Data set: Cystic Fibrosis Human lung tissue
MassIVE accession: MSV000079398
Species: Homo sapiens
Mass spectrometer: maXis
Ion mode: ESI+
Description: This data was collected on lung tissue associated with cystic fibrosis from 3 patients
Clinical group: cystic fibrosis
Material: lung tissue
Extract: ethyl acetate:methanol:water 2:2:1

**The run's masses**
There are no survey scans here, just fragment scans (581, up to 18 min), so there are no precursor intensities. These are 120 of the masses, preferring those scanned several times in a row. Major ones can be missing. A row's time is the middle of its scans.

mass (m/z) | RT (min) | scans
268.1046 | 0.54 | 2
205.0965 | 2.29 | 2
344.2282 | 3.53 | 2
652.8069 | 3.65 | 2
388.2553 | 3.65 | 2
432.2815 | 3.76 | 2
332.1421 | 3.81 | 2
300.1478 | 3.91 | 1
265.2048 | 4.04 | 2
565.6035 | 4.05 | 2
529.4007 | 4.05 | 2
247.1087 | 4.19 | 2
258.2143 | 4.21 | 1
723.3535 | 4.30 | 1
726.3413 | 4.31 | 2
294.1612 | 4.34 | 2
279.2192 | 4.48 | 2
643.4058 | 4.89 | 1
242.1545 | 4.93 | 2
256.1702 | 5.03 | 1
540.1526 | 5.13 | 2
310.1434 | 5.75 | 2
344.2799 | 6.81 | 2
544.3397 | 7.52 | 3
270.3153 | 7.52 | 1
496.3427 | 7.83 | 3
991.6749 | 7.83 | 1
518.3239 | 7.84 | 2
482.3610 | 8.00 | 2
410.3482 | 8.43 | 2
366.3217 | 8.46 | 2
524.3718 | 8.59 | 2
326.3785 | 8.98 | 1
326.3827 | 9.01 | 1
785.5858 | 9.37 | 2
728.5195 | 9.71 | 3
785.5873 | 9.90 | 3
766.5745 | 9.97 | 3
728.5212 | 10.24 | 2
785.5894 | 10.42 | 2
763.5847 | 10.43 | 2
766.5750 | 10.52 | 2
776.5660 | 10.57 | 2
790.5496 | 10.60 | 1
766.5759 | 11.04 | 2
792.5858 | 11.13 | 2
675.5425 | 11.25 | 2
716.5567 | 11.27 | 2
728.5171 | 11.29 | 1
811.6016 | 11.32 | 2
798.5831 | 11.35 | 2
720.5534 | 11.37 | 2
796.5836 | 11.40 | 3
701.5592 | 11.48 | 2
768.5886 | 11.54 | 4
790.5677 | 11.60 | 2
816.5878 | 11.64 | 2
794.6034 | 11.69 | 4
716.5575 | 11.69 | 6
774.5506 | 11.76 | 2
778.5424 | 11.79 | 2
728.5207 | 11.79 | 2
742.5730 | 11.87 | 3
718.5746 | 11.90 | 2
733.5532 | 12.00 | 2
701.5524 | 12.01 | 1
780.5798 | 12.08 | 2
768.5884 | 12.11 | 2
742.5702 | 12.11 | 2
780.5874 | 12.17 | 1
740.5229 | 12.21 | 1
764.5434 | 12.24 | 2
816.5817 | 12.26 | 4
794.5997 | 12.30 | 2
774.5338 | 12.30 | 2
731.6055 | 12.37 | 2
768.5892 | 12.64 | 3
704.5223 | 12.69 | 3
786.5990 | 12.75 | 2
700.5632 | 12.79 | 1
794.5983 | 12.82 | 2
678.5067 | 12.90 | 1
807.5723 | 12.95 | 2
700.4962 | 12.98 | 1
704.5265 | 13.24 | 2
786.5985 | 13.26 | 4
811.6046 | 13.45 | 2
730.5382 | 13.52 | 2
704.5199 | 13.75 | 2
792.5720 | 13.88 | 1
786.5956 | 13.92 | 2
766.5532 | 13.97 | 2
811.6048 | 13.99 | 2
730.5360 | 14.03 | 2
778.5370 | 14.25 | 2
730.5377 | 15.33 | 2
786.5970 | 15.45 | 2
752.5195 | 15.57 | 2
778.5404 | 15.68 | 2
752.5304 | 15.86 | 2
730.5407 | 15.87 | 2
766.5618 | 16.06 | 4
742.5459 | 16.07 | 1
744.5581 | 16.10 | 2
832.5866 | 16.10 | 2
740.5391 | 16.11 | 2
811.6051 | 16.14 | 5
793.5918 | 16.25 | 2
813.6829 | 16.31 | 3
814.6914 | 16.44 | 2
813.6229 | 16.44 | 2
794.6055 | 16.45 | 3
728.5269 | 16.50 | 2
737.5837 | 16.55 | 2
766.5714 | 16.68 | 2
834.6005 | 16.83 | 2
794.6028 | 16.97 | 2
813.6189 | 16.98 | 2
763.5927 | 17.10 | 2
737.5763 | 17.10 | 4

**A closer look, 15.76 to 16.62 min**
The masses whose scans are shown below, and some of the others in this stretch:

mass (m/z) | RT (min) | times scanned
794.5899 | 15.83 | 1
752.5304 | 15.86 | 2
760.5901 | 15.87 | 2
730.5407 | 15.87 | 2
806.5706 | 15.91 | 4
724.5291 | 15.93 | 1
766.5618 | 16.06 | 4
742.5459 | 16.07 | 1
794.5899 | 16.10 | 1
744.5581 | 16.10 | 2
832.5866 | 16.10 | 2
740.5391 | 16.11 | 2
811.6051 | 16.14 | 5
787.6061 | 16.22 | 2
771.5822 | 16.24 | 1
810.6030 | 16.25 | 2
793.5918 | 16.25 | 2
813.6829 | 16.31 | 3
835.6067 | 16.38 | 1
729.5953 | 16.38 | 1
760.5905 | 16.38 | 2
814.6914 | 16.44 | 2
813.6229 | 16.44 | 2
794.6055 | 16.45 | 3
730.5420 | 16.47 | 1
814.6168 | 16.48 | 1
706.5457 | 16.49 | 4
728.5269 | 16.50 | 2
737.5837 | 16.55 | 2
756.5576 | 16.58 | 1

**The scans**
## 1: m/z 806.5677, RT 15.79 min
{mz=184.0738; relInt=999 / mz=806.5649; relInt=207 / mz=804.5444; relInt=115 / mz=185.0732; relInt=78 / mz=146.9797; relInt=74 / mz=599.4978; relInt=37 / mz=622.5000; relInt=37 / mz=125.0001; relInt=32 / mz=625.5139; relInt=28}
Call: Ion C46H81NO8P+, likely [M+H]+ of C46H80NO8P; structure open. (p = 0.93)

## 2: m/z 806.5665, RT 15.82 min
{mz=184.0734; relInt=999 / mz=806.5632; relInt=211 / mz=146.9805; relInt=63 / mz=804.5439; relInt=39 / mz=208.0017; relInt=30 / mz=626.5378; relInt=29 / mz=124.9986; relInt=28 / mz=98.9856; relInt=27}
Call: Ion C46H81NO8P+, likely [M+H]+ of C46H80NO8P; structure open. (p = 0.91) Class: Glycerophospholipids.

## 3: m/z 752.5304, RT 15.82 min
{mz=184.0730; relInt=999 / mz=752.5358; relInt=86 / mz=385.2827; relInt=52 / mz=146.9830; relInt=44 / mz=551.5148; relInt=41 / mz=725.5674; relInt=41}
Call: Tentative composition C42H75NO8P+. A better scan would help confirm this. (p = 0.52).
Annotated peaks:
  551.5148 = C39H67O+
  146.9830 = C4H4O4P+

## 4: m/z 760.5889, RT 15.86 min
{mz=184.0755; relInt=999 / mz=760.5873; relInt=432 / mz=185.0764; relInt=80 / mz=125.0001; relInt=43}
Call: PC 34:1, C42H82NO8P, [M+H]+; phosphatidylcholine by its class-specific fragments.

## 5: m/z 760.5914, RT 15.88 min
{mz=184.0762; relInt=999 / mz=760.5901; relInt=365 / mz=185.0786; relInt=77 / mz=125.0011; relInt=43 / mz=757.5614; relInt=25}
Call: Ion C42H83NO8P+, likely [M+H]+ of C42H82NO8P; structure open. (p = 0.98) Class: Glycerophospholipids.

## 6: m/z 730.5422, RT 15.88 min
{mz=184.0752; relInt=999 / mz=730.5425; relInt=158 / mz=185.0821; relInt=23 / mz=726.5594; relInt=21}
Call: Lipid: PC 32:2 (C40H76NO8P, [M+H]+).

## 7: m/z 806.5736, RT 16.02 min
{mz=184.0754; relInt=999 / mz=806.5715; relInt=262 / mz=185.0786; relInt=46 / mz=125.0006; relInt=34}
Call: Likely the lipid PC 38:6 (C46H80NO8P, [M+H]+). A better scan would help confirm this. (p = 0.77)

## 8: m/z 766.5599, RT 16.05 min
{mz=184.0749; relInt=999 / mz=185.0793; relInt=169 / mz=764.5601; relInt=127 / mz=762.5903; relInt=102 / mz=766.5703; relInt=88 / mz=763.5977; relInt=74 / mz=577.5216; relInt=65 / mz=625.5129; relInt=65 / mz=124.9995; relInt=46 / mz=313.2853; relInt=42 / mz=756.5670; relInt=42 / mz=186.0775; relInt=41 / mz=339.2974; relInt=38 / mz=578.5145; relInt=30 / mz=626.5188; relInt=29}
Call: Ion C40H81NO10P+, likely [M+H]+ of C40H80NO10P; structure open. A better scan would help confirm this. (p = 0.83).
Annotated peaks:
  625.5129 = C34H74O7P+
  577.5216 = C37H69O4+

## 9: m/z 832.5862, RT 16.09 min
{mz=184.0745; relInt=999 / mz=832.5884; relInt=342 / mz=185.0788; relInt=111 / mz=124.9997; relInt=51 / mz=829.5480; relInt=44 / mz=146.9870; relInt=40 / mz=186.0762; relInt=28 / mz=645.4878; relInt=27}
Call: Ion C48H83NO8P+, likely [M+H]+ of C48H82NO8P; structure open. A better scan would help confirm this. (p = 0.91)

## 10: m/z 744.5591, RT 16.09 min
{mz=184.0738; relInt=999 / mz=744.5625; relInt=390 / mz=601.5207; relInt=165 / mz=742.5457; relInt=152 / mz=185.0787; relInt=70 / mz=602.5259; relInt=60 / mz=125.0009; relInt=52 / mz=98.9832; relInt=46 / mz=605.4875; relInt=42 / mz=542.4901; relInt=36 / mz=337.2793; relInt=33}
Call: The ion is C41H79NO8P+. (p = 0.99). Class: Glycerophospholipids.
Annotated peaks:
  744.5625 = precursor
  605.4875 = C34H70O6P+
  601.5207 = C39H69O4+
  98.9832 = H4O4P+

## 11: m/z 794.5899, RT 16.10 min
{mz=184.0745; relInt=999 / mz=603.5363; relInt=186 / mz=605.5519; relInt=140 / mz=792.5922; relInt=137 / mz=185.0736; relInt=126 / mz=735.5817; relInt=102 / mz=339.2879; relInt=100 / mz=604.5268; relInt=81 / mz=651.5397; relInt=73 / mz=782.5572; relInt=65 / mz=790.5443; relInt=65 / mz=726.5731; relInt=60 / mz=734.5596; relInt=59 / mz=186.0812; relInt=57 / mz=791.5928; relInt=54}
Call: Tentative composition C42H85NO10P+. (p = 0.65).
Annotated peaks:
  605.5519 = C39H73O4+
  603.5363 = C39H71O4+
  339.2879 = C21H39O3+

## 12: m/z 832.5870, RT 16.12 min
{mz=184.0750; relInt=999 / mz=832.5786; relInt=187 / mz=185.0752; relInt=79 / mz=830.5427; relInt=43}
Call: Ion C48H83NO8P+, likely [M+H]+ of C48H82NO8P; structure open. (p = 0.98)

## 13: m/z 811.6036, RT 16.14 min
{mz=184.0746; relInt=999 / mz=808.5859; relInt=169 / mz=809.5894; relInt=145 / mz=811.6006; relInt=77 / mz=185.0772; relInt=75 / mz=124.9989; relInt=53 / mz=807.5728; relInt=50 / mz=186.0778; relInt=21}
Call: Likely the lipid PC 38:4 (C46H84NO8P, [M+H]+). What was isolated is the M+1 isotope of that ion. (p = 0.79)

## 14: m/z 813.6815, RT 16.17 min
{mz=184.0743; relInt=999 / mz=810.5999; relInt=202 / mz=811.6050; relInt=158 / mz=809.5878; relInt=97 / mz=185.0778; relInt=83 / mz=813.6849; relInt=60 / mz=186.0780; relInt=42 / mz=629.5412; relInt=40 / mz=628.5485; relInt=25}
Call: Lipid: SM 42:2;O2 (C47H93N2O6P, [M+H]+).

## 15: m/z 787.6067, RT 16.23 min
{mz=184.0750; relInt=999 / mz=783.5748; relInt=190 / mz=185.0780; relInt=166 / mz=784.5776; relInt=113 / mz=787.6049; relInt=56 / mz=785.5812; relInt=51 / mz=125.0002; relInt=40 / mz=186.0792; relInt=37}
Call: Tentative composition C44H85NO8P+. What was isolated is the M+1 isotope of that ion. (p = 0.84)

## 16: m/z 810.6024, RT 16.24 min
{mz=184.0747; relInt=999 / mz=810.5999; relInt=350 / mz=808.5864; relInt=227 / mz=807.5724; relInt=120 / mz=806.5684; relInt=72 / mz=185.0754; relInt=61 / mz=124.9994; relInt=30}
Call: Lipid: PC 38:4 (C46H84NO8P, [M+H]+).

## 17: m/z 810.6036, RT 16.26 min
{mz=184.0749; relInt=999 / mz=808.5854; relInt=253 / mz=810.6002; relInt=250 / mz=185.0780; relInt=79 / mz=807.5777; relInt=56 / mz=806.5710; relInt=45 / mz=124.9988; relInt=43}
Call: [M+H]+ of PC 38:4, C46H84NO8P (rule-based lipid annotation).

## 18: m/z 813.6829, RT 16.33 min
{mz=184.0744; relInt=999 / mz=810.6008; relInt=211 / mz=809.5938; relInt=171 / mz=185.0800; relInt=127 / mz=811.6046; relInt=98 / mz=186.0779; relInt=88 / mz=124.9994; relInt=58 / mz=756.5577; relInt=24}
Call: Level 3: SM 42:2;O2 | C47H93N2O6P | [M+H]+.

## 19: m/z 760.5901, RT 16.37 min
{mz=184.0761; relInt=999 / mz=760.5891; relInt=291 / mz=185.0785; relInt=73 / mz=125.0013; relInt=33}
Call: Level 3: PC 34:1 | C42H82NO8P | [M+H]+.

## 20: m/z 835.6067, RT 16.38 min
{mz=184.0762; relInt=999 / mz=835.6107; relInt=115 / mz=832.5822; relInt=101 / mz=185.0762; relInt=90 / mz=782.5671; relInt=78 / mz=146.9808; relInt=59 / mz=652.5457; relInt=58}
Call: Likely the lipid PC 40:6 (C48H84NO8P, [M+H]+). What was isolated is the M+1 isotope of that ion. (p = 0.76)

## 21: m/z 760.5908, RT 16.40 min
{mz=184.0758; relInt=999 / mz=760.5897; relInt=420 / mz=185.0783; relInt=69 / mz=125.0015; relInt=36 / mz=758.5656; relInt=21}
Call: Ion C42H83NO8P+, likely [M+H]+ of C42H82NO8P; structure open. (p = 0.96)

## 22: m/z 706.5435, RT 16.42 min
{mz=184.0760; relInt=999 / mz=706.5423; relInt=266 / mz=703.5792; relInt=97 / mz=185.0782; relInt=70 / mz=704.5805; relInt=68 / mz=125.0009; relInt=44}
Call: Ion C38H77NO8P+, likely [M+H]+ of C38H76NO8P; structure open. (p = 1.00)

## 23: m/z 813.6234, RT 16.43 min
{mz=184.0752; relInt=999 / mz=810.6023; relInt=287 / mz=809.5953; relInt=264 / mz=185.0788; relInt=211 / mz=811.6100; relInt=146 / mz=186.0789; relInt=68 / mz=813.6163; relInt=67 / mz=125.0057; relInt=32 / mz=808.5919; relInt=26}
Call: Likely the lipid PC 38:3 (C46H86NO8P, [M+H]+). What was isolated is the M+1 isotope of that ion. (p = 0.79)

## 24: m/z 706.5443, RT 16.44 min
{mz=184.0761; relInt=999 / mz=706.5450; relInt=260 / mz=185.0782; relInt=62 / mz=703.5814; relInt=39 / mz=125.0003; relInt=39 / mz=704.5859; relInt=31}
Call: Ion C38H77NO8P+, likely [M+H]+ of C38H76NO8P; structure open. (p = 1.00)

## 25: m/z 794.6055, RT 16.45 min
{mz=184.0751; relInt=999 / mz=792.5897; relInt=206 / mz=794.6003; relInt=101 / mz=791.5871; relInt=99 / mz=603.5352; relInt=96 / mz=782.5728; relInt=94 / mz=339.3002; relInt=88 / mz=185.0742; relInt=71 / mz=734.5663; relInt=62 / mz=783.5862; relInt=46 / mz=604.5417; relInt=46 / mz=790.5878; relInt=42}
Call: ether phosphatidylcholine; PC O-38:5; C46H84NO7P; [M+H]+.
Annotated peaks:
  794.6003 = precursor
  604.5417 = C35H75NO4P+
  603.5352 = C39H71O4+

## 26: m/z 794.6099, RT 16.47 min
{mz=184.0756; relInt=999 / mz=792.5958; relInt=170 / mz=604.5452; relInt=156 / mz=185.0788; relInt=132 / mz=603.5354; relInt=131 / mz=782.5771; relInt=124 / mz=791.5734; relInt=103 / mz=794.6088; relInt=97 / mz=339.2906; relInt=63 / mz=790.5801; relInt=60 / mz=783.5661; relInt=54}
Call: Level 3: PC O-38:5 | C46H84NO7P | [M+H]+.
Annotated peaks:
  794.6088 = precursor
  603.5354 = C39H71O4+
  339.2906 = C21H39O3+

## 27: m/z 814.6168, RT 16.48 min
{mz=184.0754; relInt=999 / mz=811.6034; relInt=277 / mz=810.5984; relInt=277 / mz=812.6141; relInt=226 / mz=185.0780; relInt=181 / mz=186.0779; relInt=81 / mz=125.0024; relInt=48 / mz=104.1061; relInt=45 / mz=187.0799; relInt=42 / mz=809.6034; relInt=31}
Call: Likely the lipid PC 38:3 (C46H86NO8P, [M+H]+). What was isolated is the M+2 isotope of that ion. (p = 0.72)

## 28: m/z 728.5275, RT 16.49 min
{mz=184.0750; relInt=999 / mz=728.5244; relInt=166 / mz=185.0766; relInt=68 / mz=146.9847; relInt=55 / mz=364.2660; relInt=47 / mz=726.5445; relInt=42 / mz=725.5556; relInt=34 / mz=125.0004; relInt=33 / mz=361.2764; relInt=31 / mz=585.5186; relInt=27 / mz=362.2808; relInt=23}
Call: The ion is C38H76NNaO8P+. Another ion of the same compound would help confirm this. (p = 0.92).
Annotated peaks:
  728.5244 = precursor
  146.9847 = C4H4O4P+

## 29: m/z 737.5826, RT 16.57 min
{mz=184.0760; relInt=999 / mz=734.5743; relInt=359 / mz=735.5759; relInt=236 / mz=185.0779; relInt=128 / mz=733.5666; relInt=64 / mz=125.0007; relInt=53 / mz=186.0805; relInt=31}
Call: The ion is C39H82N2O8P+. (p = 0.90)

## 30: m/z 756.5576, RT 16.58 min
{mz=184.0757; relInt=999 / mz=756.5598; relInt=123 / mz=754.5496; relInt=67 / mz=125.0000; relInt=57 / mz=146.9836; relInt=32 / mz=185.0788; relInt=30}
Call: Ion C42H79NO8P+, likely [M+H]+ of C42H78NO8P; structure open. (p = 0.98) Class: Glycerophospholipids.

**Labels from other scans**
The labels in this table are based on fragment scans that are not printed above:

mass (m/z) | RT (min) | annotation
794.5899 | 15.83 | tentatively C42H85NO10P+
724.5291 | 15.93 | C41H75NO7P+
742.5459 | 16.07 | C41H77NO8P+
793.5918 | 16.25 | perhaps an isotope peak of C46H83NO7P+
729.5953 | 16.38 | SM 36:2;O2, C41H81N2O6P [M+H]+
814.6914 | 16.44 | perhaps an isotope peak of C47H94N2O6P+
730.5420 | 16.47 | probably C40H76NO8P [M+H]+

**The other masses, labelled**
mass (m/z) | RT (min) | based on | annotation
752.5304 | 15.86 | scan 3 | tentatively C42H75NO8P+
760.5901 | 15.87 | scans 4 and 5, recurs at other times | PC 34:1, C42H82NO8P [M+H]+ (perhaps background, or a peak's tail)
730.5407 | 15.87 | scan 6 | PC 32:2, C40H76NO8P [M+H]+
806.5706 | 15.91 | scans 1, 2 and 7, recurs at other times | likely PC 38:6, C46H80NO8P [M+H]+ (perhaps background, or a peak's tail)
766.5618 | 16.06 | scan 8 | probably C40H80NO10P [M+H]+
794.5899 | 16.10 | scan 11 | tentatively C42H85NO10P+
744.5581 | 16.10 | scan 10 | C41H79NO8P+
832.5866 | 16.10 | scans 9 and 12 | probably C48H82NO8P [M+H]+
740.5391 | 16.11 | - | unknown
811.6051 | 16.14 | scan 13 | perhaps an isotope peak of C46H85NO8P+
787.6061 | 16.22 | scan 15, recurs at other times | perhaps an isotope peak of C44H85NO8P+ (perhaps background, or a peak's tail)
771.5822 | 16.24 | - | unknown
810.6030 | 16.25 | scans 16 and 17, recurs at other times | PC 38:4, C46H84NO8P [M+H]+ (perhaps background, or a peak's tail)
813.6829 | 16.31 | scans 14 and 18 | SM 42:2;O2, C47H93N2O6P [M+H]+
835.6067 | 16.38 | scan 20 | perhaps an isotope peak of C48H85NO8P+
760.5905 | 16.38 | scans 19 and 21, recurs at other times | PC 34:1, C42H82NO8P [M+H]+ (perhaps background, or a peak's tail)
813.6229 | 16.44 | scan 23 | perhaps an isotope peak of C46H87NO8P+
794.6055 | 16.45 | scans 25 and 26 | PC O-38:5, C46H84NO7P [M+H]+
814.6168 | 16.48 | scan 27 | perhaps an isotope peak of C46H87NO8P+
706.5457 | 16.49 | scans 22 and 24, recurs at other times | probably C38H76NO8P [M+H]+ (perhaps background, or a peak's tail)
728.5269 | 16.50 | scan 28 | probably C38H76NNaO8P+
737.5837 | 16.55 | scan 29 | C39H82N2O8P+
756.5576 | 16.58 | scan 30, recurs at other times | probably C42H78NO8P [M+H]+ (perhaps background, or a peak's tail)